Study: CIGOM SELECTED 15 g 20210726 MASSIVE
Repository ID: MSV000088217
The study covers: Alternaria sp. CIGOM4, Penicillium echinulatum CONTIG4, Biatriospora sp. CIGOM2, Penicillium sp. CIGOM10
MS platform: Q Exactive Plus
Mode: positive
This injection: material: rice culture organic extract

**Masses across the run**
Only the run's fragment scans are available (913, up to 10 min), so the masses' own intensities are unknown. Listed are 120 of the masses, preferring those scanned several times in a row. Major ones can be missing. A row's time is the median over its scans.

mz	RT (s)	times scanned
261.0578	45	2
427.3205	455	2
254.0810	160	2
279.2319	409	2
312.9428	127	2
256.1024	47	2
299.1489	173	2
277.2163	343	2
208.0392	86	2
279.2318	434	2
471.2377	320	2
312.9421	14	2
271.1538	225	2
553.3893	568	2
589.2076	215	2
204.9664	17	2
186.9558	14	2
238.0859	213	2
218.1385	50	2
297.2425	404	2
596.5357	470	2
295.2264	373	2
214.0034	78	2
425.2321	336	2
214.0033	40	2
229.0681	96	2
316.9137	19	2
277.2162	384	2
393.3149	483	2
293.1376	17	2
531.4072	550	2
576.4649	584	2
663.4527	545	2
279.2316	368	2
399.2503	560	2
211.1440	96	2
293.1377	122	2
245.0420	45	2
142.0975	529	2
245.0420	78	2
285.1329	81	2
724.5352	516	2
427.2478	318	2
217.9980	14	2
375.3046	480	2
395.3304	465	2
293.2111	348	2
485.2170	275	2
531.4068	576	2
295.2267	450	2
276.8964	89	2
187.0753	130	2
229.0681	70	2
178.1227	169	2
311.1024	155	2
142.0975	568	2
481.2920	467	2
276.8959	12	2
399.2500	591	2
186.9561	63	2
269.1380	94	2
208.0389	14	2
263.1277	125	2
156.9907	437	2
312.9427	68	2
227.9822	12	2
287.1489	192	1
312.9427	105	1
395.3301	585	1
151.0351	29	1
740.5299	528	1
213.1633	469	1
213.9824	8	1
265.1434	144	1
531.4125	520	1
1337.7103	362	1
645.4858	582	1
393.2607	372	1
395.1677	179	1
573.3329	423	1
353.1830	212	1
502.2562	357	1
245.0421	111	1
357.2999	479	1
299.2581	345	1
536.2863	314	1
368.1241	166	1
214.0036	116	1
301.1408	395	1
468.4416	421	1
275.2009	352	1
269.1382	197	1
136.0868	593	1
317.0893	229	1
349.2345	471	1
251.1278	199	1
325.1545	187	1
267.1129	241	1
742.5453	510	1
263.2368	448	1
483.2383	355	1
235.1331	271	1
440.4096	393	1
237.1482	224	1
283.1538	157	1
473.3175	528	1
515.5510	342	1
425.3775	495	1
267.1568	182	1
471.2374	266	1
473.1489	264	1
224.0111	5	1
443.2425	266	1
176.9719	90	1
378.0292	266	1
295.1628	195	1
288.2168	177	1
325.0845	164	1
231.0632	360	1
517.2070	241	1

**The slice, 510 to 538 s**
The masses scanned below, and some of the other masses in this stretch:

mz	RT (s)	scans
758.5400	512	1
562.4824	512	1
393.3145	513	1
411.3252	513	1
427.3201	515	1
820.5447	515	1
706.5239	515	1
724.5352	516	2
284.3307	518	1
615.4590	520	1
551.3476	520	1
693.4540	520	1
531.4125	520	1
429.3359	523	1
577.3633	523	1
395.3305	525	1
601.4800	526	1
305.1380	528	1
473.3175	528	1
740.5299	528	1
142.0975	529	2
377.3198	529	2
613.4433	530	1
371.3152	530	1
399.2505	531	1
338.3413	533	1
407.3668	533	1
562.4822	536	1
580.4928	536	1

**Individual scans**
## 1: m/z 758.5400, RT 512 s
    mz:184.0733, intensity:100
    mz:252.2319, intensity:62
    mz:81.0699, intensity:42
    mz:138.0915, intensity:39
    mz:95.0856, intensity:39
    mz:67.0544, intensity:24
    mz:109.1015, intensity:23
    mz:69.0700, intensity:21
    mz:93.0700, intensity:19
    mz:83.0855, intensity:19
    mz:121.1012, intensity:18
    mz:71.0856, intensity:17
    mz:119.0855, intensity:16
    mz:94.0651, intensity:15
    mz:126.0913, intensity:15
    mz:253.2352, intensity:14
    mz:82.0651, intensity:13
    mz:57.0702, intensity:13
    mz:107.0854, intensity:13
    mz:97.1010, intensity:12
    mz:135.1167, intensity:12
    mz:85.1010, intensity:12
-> Low-mass fragments fit 138.0915 C8H12NO+, 135.1167 C10H15+, 126.0913 C7H12NO+, 121.1012 C9H13+, 119.0855 C9H11+, 109.1015 C8H13+, 107.0854 C8H11+, 97.1010 C7H13+, 95.0856 C7H11+, 94.0651 C6H8N+, 93.0700 C7H9+, 85.1010 C6H13+, 83.0855 C6H11+, 82.0651 C5H8N+, 81.0699 C6H9+, 71.0856 C5H11+, 69.0700 C5H9+, 67.0544 C5H7+, 57.0702 C4H9+.

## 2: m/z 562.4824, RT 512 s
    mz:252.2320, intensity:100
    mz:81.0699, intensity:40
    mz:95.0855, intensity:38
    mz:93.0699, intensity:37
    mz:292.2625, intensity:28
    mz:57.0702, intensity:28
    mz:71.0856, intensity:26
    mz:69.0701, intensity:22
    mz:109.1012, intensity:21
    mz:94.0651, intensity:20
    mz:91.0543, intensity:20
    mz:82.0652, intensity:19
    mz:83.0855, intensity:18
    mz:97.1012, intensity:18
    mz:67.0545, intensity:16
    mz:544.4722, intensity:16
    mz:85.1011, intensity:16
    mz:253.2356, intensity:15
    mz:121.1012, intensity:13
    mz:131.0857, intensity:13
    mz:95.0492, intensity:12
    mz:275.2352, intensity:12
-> Tentatively the lipid Cer 35:4;O3 (C35H63NO4, [M+H]+). Confidence 0.57.
Peak formulas, by exact mass:
m/z 57.0702 C4H9+
m/z 67.0545 C5H7+
m/z 69.0701 C5H9+
m/z 71.0856 C5H11+
m/z 81.0699 C6H9+
m/z 82.0652 C5H8N+
m/z 83.0855 C6H11+
m/z 85.1011 C6H13+
m/z 91.0543 C7H7+
m/z 93.0699 C7H9+
m/z 94.0651 C6H8N+
m/z 95.0492 C6H7O+
m/z 95.0855 C7H11+
m/z 97.1012 C7H13+
m/z 109.1012 C8H13+
m/z 121.1012 C9H13+
m/z 131.0857 C10H11+
m/z 252.2320 C16H30NO+
m/z 544.4722 C35H62NO3+ loss of H2O

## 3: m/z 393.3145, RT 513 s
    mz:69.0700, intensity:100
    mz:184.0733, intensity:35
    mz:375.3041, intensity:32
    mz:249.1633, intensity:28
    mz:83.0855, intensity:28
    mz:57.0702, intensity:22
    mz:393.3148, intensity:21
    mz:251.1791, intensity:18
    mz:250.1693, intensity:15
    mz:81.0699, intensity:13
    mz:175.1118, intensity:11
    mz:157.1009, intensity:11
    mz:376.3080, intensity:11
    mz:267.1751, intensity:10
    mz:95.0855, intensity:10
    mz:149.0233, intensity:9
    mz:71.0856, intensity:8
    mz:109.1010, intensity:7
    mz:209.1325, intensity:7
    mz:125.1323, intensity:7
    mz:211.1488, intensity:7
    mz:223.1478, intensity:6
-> Mass differences fit H2O to 375.3041. Low-mass fragments fit 157.1009 C12H13+, 125.1323 C9H17+, 109.1010 C8H13+, 95.0855 C7H11+, 83.0855 C6H11+, 81.0699 C6H9+, 71.0856 C5H11+, 69.0700 C5H9+, 57.0702 C4H9+.

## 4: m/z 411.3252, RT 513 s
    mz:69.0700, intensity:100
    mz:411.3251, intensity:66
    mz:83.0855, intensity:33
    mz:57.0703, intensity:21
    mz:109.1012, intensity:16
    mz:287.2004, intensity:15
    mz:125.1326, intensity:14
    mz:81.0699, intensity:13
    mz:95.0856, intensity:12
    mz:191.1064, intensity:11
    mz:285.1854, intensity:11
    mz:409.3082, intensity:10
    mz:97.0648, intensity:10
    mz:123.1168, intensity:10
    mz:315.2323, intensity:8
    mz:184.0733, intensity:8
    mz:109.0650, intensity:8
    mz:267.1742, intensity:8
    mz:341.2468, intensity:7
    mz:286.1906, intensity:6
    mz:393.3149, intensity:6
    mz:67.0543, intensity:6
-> Ion C28H43O2+, likely [M+H]+ of C28H42O2; structure open. Confidence 0.76.
Peak formulas, by exact mass:
m/z 57.0703 C4H9+
m/z 67.0543 C5H7+
m/z 69.0700 C5H9+
m/z 81.0699 C6H9+
m/z 83.0855 C6H11+
m/z 95.0856 C7H11+
m/z 97.0648 C6H9O+
m/z 109.0650 C7H9O+
m/z 109.1012 C8H13+
m/z 123.1168 C9H15+
m/z 125.1326 C9H17+
m/z 191.1064 C12H15O2+
m/z 267.1742 C19H23O+
m/z 285.1854 C19H25O2+
m/z 287.2004 C19H27O2+
m/z 315.2323 C21H31O2+ loss of C7H12
m/z 341.2468 C23H33O2+ loss of C5H10
m/z 393.3149 C28H41O+ loss of H2O
m/z 411.3251 C28H43O2+ (precursor)
Candidates for C28H42O2 [M+H]+, with the chance of each:
cyathisterone, CC(C)C(C)C=CC(C)C1CCC2C3=CC(=O)C4CC(=O)CCC4(C)C3CCC21C 0.08
CC(C)C(C)C=CC(C)C1CCC2C3=CC=C4CC(O)CCC4(C)C3C(=O)CC21C 0.04
not listed 0.88

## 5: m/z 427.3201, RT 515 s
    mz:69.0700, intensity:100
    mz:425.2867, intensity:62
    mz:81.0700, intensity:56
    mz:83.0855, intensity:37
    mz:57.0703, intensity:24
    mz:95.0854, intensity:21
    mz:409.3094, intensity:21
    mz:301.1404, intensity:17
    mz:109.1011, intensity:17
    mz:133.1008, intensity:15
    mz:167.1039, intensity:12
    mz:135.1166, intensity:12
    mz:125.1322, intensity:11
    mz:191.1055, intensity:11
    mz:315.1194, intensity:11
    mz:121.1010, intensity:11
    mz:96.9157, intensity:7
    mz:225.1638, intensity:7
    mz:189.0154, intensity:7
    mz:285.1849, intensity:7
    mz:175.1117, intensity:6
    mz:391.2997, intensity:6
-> Ion formula C28H43O3+; adduct and structure open. Confidence 1.00.
Peak formulas, by exact mass:
m/z 57.0703 C4H9+
m/z 69.0700 C5H9+
m/z 81.0700 C6H9+
m/z 83.0855 C6H11+
m/z 95.0854 C7H11+
m/z 109.1011 C8H13+
m/z 121.1010 C9H13+
m/z 125.1322 C9H17+
m/z 133.1008 C10H13+
m/z 135.1166 C10H15+
m/z 175.1117 C12H15O+
m/z 225.1638 C17H21+
m/z 285.1849 C19H25O2+
m/z 391.2997 C28H39O+ loss of 2 H2O
m/z 409.3094 C28H41O2+ loss of H2O

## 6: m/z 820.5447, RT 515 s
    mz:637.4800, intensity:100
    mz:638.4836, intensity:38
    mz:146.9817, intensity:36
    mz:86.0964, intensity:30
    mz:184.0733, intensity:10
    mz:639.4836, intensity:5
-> Ion C44H80NNaO9P+, likely [M+Na]+ of C44H80NO9P; structure open. Confidence 0.74.
Peak formulas, by exact mass:
m/z 86.0964 C5H12N+
m/z 146.9817 C2H5NaO4P+

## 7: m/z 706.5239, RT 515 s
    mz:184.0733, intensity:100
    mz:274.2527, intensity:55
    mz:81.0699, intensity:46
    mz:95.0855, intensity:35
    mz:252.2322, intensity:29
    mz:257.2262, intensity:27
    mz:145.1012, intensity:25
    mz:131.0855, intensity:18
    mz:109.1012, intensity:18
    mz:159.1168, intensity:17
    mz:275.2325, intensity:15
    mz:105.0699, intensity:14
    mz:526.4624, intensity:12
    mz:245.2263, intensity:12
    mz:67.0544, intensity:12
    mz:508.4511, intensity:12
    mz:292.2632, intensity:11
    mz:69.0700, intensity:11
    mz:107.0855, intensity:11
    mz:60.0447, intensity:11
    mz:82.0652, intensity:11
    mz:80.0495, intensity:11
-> Mass differences fit C6H12O6 to 526.4624. Low-mass fragments fit 159.1168 C12H15+, 145.1012 C11H13+, 131.0855 C10H11+, 109.1012 C8H13+, 107.0855 C8H11+, 105.0699 C8H9+, 95.0855 C7H11+, 82.0652 C5H8N+, 81.0699 C6H9+, 80.0495 C5H6N+, 69.0700 C5H9+, 67.0544 C5H7+, 60.0447 C2H6NO+.

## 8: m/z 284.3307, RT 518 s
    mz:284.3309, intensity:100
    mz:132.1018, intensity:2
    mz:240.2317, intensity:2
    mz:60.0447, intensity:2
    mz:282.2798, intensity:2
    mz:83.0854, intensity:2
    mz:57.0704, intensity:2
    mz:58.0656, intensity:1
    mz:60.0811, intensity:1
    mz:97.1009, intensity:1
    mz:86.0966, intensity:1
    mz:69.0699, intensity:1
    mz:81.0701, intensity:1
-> Tentative composition C19H42N+. The call may need more than this one scan.

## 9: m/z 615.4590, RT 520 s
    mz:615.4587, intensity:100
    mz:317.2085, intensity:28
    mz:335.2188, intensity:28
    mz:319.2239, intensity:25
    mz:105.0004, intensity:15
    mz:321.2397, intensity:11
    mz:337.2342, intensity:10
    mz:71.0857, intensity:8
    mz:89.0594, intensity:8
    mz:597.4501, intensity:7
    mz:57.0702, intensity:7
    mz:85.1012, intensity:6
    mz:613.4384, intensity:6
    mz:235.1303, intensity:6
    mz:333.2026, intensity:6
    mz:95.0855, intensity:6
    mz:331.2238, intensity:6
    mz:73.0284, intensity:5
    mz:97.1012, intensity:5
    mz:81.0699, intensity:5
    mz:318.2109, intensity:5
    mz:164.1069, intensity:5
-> Tentative composition C36H64NaO6+. Confidence 0.88.
Peak formulas, by exact mass:
m/z 57.0702 C4H9+
m/z 71.0857 C5H11+
m/z 73.0284 C3H5O2+
m/z 81.0699 C6H9+
m/z 85.1012 C6H13+
m/z 95.0855 C7H11+
m/z 97.1012 C7H13+
m/z 235.1303 C12H20NaO3+
m/z 317.2085 C18H30NaO3+
m/z 319.2239 C18H32NaO3+
m/z 321.2397 C18H34NaO3+
m/z 331.2238 C19H32NaO3+
m/z 333.2026 C18H30NaO4+
m/z 335.2188 C18H32NaO4+
m/z 337.2342 C18H34NaO4+
m/z 597.4501 C36H62NaO5+ loss of H2O
m/z 615.4587 C36H64NaO6+ (precursor)

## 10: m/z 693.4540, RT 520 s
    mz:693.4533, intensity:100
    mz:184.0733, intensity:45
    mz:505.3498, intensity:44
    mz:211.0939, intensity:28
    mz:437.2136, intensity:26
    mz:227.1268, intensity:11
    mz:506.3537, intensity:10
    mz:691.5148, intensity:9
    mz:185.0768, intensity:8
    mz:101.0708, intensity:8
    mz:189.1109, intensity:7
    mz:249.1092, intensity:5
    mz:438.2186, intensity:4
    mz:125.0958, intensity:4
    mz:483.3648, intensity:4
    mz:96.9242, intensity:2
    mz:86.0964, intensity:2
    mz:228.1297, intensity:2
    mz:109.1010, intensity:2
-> Low-mass fragments fit 125.0958 C8H13O+, 101.0708 C4H9N2O+.

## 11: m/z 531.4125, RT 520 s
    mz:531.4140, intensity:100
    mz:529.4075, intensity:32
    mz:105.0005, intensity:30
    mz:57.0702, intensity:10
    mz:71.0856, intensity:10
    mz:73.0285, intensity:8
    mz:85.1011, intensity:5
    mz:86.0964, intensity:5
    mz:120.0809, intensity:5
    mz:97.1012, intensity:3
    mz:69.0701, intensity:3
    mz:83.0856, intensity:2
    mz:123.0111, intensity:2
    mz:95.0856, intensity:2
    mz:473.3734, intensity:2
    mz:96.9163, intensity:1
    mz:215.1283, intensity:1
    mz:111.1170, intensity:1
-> Low-mass fragments fit 120.0809 C8H10N+, 97.1012 C7H13+, 95.0856 C7H11+, 86.0964 C5H12N+, 85.1011 C6H13+, 83.0856 C6H11+, 73.0285 C3H5O2+, 71.0856 C5H11+, 69.0701 C5H9+, 57.0702 C4H9+. Possible markers: 120.0809 (phenylalanine immonium), 86.0964 (leucine or isoleucine immonium).

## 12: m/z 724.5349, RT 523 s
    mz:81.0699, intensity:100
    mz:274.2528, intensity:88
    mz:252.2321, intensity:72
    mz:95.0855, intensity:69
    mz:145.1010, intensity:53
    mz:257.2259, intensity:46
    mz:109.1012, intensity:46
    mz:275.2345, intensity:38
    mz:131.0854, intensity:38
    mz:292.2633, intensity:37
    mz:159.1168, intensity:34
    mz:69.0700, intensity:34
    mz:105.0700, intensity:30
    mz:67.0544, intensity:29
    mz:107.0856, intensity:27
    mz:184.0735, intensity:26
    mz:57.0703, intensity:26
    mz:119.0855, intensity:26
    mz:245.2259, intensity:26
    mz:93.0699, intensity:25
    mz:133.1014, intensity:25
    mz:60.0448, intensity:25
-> Probably HexCer 35:4;O3, C41H73NO9, as [M+H]+. Confidence 0.78.
Peak formulas, by exact mass:
m/z 57.0703 C4H9+
m/z 60.0448 C2H6NO+
m/z 67.0544 C5H7+
m/z 69.0700 C5H9+
m/z 81.0699 C6H9+
m/z 93.0699 C7H9+
m/z 95.0855 C7H11+
m/z 105.0700 C8H9+
m/z 107.0856 C8H11+
m/z 109.1012 C8H13+
m/z 119.0855 C9H11+
m/z 131.0854 C10H11+
m/z 133.1014 C10H13+
m/z 145.1010 C11H13+
m/z 159.1168 C12H15+
m/z 245.2259 C18H29+
m/z 252.2321 C16H30NO+
m/z 257.2259 C19H29+
m/z 274.2528 C19H32N+
m/z 292.2633 C19H34NO+

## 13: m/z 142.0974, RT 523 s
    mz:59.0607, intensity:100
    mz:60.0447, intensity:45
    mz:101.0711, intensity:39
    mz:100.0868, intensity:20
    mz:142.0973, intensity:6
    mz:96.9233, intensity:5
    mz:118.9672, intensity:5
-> Ion formula C6H12N3O+; adduct and structure open. Confidence 0.98.
Peak formulas, by exact mass:
m/z 59.0607 C2H7N2+ loss of C4H5NO
m/z 60.0447 C2H6NO+ loss of C4H6N2
m/z 100.0868 C4H10N3+ loss of C2H2O
m/z 101.0711 C4H9N2O+ loss of C2H3N
m/z 142.0973 C6H12N3O+ (precursor)

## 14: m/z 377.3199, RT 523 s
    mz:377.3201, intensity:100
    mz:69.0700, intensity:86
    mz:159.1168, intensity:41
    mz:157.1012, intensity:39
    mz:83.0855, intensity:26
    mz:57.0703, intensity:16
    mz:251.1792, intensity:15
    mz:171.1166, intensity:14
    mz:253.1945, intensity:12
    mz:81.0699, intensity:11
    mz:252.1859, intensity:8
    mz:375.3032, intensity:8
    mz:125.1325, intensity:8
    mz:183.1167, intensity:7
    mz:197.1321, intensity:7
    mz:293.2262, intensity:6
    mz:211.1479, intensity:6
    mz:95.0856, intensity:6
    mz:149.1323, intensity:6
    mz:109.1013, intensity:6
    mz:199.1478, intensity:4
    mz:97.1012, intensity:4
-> Ion formula C28H41+; adduct and structure open. Confidence 0.99.
Peak formulas, by exact mass:
m/z 57.0703 C4H9+
m/z 69.0700 C5H9+
m/z 81.0699 C6H9+
m/z 83.0855 C6H11+
m/z 95.0856 C7H11+
m/z 97.1012 C7H13+
m/z 109.1013 C8H13+
m/z 125.1325 C9H17+
m/z 149.1323 C11H17+
m/z 157.1012 C12H13+
m/z 159.1168 C12H15+
m/z 171.1166 C13H15+
m/z 183.1167 C14H15+
m/z 197.1321 C15H17+
m/z 199.1478 C15H19+
m/z 211.1479 C16H19+
m/z 251.1792 C19H23+
m/z 253.1945 C19H25+
m/z 293.2262 C22H29+ loss of C6H12
m/z 377.3201 C28H41+ (precursor)

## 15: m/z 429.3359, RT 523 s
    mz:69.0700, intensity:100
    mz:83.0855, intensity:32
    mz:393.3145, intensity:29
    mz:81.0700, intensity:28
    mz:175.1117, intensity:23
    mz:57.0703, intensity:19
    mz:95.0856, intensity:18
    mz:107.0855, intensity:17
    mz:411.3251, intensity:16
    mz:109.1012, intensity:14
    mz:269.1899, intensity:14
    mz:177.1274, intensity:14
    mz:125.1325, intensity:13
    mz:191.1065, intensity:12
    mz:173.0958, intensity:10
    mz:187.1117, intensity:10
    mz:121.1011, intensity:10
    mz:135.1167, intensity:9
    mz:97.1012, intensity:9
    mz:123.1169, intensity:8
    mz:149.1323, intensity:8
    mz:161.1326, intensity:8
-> C28H44O3, seen as [M+H]+. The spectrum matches Ergosterol peroxide, C(C)(C=CC(C)C1CCC2C1(C)CCC1C23C=CC2(CC(O)CCC12C)OO3)C(C)C (MSI level 2).
Peak formulas, by exact mass:
m/z 57.0703 C4H9+
m/z 69.0700 C5H9+
m/z 81.0700 C6H9+
m/z 83.0855 C6H11+
m/z 95.0856 C7H11+
m/z 97.1012 C7H13+ from *C=CC(C)C(C)C
m/z 107.0855 C8H11+
m/z 109.1012 C8H13+
m/z 121.1011 C9H13+
m/z 123.1169 C9H15+
m/z 135.1167 C10H15+
m/z 149.1323 C11H17+
m/z 161.1326 C12H17+
m/z 173.0958 C12H13O+
m/z 175.1117 C12H15O+
m/z 187.1117 C13H15O+
m/z 191.1065 C12H15O2+
m/z 269.1899 C19H25O+
m/z 393.3145 C28H41O+ loss of 2 H2O
m/z 411.3251 C28H43O2+ loss of H2O

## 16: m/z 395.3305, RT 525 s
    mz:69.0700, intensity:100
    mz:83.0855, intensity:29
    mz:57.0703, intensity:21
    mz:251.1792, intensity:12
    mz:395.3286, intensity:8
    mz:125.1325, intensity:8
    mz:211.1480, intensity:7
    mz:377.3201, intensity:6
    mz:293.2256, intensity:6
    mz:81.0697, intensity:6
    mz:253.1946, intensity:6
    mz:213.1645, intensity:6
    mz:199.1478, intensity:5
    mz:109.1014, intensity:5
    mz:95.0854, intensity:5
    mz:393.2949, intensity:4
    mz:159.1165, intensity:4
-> Ion formula C28H43O+; adduct and structure open. Confidence 1.00.
Peak formulas, by exact mass:
m/z 57.0703 C4H9+
m/z 69.0700 C5H9+
m/z 81.0697 C6H9+
m/z 83.0855 C6H11+
m/z 95.0854 C7H11+
m/z 109.1014 C8H13+
m/z 125.1325 C9H17+
m/z 159.1165 C12H15+
m/z 199.1478 C15H19+
m/z 211.1480 C16H19+
m/z 213.1645 C16H21+
m/z 251.1792 C19H23+
m/z 253.1946 C19H25+
m/z 293.2256 C22H29+
m/z 377.3201 C28H41+ loss of H2O
m/z 395.3286 C28H43O+ (precursor)

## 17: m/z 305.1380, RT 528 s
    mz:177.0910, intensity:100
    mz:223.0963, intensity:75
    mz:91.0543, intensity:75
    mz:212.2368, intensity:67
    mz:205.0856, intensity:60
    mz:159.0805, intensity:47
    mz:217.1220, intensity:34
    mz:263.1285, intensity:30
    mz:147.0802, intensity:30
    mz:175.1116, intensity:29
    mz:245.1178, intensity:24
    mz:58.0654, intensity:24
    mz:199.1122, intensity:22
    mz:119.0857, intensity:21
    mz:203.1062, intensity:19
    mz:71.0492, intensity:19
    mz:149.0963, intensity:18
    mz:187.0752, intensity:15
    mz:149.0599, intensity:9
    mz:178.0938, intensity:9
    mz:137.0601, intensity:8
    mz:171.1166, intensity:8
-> Tentative composition C17H21O5+. Confidence 0.78.
Peak formulas, by exact mass:
m/z 71.0492 C4H7O+
m/z 91.0543 C7H7+
m/z 119.0857 C9H11+
m/z 137.0601 C8H9O2+
m/z 147.0802 C10H11O+
m/z 149.0599 C9H9O2+
m/z 149.0963 C10H13O+
m/z 159.0805 C11H11O+
m/z 171.1166 C13H15+
m/z 175.1116 C12H15O+
m/z 177.0910 C11H13O2+
m/z 187.0752 C12H11O2+
m/z 199.1122 C14H15O+
m/z 203.1062 C13H15O2+
m/z 205.0856 C12H13O3+
m/z 217.1220 C14H17O2+ loss of C3H4O3
m/z 223.0963 C12H15O4+ loss of C5H6O
m/z 245.1178 C15H17O3+ loss of C2H4O2
m/z 263.1285 C15H19O4+ loss of C2H2O

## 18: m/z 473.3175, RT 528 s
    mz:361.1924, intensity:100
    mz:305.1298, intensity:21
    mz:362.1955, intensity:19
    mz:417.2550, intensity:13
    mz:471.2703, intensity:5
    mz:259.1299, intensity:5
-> Ion C29H46O3P+, likely [M+H]+ of C29H45O3P; structure open. Confidence 0.92.
Peak formulas, by exact mass:
m/z 305.1298 C17H22O3P+
m/z 361.1924 C21H30O3P+
m/z 417.2550 C25H38O3P+ loss of C4H8
Candidates for C29H45O3P [M+H]+, with the chance of each:
CC(C)(C)c1ccc(OP(C)(=O)Oc2ccc(C(C)(C)C)cc2C(C)(C)C)c(C(C)(C)C)c1 0.25
bis(2,4-ditert-butylphenyl) methyl phosphite, COP(Oc1ccc(C(C)(C)C)cc1C(C)(C)C)Oc1ccc(C(C)(C)C)cc1C(C)(C)C 0.14
Cc1cc(C(C)(C)C)c(OP(O)Oc2ccc(C(C)(C)C)cc2C(C)(C)C)c(C(C)(C)C)c1 0.11
not listed 0.50

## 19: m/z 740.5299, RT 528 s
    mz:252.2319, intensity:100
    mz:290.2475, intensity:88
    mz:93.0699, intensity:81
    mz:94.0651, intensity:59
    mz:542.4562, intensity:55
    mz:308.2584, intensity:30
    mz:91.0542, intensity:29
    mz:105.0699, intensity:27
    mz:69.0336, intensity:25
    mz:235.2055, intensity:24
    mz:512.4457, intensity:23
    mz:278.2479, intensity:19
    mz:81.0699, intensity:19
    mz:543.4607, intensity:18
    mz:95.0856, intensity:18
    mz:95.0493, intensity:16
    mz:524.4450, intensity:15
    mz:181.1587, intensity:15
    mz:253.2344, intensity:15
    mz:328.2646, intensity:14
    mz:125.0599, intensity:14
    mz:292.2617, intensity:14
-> Tentative composition C41H74NO10+. Confidence 0.75.
Peak formulas, by exact mass:
m/z 69.0336 C4H5O+
m/z 81.0699 C6H9+
m/z 91.0542 C7H7+
m/z 93.0699 C7H9+
m/z 95.0493 C6H7O+
m/z 95.0856 C7H11+
m/z 105.0699 C8H9+
m/z 125.0599 C7H9O2+
m/z 181.1587 C12H21O+
m/z 235.2055 C16H27O+
m/z 252.2319 C16H30NO+
m/z 278.2479 C18H32NO+
m/z 290.2475 C19H32NO+
m/z 308.2584 C19H34NO2+
m/z 512.4457 C34H58NO2+
m/z 542.4562 C35H60NO3+

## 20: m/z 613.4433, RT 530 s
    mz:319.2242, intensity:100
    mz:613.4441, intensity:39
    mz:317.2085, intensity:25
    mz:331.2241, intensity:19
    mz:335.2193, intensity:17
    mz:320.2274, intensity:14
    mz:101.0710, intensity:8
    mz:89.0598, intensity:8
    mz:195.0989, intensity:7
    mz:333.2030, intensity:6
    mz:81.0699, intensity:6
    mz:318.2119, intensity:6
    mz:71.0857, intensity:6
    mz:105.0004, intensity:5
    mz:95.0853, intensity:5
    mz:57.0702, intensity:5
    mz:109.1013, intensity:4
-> Low-mass fragments fit 101.0710 C4H9N2O+, 95.0853 C7H11+, 89.0598 C4H9O2+, 81.0699 C6H9+, 71.0857 C5H11+.

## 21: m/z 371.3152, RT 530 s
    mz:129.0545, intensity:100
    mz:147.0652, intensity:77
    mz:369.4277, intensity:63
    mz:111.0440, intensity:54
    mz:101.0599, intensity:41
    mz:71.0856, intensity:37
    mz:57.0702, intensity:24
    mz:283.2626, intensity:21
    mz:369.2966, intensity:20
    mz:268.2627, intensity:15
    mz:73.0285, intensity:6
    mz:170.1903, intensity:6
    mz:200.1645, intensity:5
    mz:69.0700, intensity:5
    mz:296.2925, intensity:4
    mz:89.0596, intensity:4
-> [M+H]+ of C22H42O4, probably Di(2-ethylhexyl) adipate, CCCCC(CC)COC(=O)CCCCC(=O)OCC(CC)CCCC. Confidence 0.85.
Peak formulas, by exact mass:
m/z 57.0702 C4H9+ from *CCCC
m/z 69.0700 C5H9+
m/z 71.0856 C5H11+
m/z 73.0285 C3H5O2+
m/z 101.0599 C5H9O2+
m/z 111.0440 C6H7O2+
m/z 129.0545 C6H9O3+
m/z 147.0652 C6H11O4+
m/z 283.2626 C18H35O2+ loss of C4H8O2
Candidates for C22H42O4 [M+H]+, with the chance of each:
Di(2-ethylhexyl) adipate, CCCCC(CC)COC(=O)CCCCC(=O)OCC(CC)CCCC 0.85
not listed 0.15

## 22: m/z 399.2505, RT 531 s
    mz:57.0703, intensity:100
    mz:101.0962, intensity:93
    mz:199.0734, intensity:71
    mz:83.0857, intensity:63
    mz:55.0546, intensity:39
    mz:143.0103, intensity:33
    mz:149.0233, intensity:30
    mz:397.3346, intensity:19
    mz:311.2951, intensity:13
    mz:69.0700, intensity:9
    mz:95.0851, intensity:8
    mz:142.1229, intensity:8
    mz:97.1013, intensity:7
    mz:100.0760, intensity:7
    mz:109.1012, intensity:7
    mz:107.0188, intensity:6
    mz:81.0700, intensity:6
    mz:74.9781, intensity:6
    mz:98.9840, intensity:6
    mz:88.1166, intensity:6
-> Tentative: Tri(butoxyethyl)phosphate (C18H39O7P, [M+H]+), CCCCOCCOP(=O)(OCCOCCCC)OCCOCCCC, or a close isomer.
Peak formulas, by exact mass:
m/z 55.0546 C4H7+
m/z 57.0703 C4H9+
m/z 83.0857 C6H11+
m/z 98.9840 H4O4P+
m/z 101.0962 C6H13O+
m/z 143.0103 C2H8O5P+
m/z 199.0734 C6H16O5P+

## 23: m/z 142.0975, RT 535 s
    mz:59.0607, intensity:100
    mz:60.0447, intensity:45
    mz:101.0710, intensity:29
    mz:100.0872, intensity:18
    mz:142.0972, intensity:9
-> Ion C6H12N3O+, likely [M+H]+ of C6H11N3O; structure open. Confidence 0.93.
Peak formulas, by exact mass:
m/z 59.0607 C2H7N2+ loss of C4H5NO
m/z 60.0447 C2H6NO+ loss of C4H6N2
m/z 100.0872 C4H10N3+ loss of C2H2O
m/z 101.0710 C4H9N2O+ loss of C2H3N
m/z 142.0972 C6H12N3O+ (precursor)

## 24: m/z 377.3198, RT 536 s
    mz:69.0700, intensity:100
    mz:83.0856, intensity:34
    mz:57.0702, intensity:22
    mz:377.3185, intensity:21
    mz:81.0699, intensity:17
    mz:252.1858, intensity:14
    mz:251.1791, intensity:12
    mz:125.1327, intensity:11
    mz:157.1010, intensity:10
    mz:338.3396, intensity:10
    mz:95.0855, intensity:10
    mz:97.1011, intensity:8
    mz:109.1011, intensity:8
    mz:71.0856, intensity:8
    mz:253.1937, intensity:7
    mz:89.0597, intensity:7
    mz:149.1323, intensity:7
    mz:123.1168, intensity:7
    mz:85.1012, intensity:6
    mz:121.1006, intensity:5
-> Ion formula C28H41+; adduct and structure open. Confidence 1.00. Class: Steroids and steroid derivatives.
Peak formulas, by exact mass:
m/z 57.0702 C4H9+
m/z 69.0700 C5H9+
m/z 71.0856 C5H11+
m/z 81.0699 C6H9+
m/z 83.0856 C6H11+
m/z 85.1012 C6H13+
m/z 95.0855 C7H11+
m/z 97.1011 C7H13+
m/z 109.1011 C8H13+
m/z 121.1006 C9H13+
m/z 123.1168 C9H15+
m/z 125.1327 C9H17+
m/z 149.1323 C11H17+
m/z 157.1010 C12H13+
m/z 251.1791 C19H23+
m/z 377.3185 C28H41+ (precursor)

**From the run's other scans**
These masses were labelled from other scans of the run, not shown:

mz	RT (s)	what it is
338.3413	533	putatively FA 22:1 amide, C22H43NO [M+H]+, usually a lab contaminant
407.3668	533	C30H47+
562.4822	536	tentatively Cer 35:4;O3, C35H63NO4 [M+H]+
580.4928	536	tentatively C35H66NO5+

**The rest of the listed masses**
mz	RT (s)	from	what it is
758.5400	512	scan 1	unlabelled
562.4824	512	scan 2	tentatively Cer 35:4;O3, C35H63NO4 [M+H]+
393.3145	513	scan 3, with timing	probably [M+H-H2O]+ of the molecule that gives 411.3252 (C28H42O2)
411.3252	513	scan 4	probably C28H42O2 [M+H]+
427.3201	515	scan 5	C28H43O3+
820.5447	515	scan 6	probably C44H80NO9P [M+Na]+
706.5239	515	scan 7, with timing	probably [M+H-H2O]+ of the molecule that gives 724.5352 (likely HexCer 35:4;O3)
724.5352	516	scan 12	likely HexCer 35:4;O3, C41H73NO9 [M+H]+
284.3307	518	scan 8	tentatively C19H42N+
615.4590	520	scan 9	tentatively C36H64NaO6+
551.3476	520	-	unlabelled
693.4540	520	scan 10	unlabelled
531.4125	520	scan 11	unlabelled
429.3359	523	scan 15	putatively Ergosterol peroxide, C28H44O3 [M+H]+
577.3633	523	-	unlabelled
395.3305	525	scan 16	C28H43O+
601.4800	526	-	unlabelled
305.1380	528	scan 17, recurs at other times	tentatively C17H21O5+ (perhaps background, or a peak's tail)
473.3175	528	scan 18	probably C29H45O3P [M+H]+
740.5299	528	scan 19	tentatively C41H74NO10+
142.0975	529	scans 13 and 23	probably C6H11N3O [M+H]+
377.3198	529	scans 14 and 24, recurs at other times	C28H41+ (perhaps background, or a peak's tail)
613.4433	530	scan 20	unlabelled
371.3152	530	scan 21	likely Di(2-ethylhexyl) adipate, C22H42O4 [M+H]+, usually a lab contaminant
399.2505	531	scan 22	tentatively Tri(butoxyethyl)phosphate or an isomer, C18H39O7P [M+H]+, usually a lab contaminant

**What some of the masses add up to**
- At 513 s, 2 masses probably come from one molecule, C28H42O2: 411.3252 [M+H]+ and 393.3145 [M+H-H2O]+.
- At 516 s, 2 masses probably come from one molecule, likely HexCer 35:4;O3 (C41H73NO9): 724.5352 [M+H]+ and 706.5239 [M+H-H2O]+.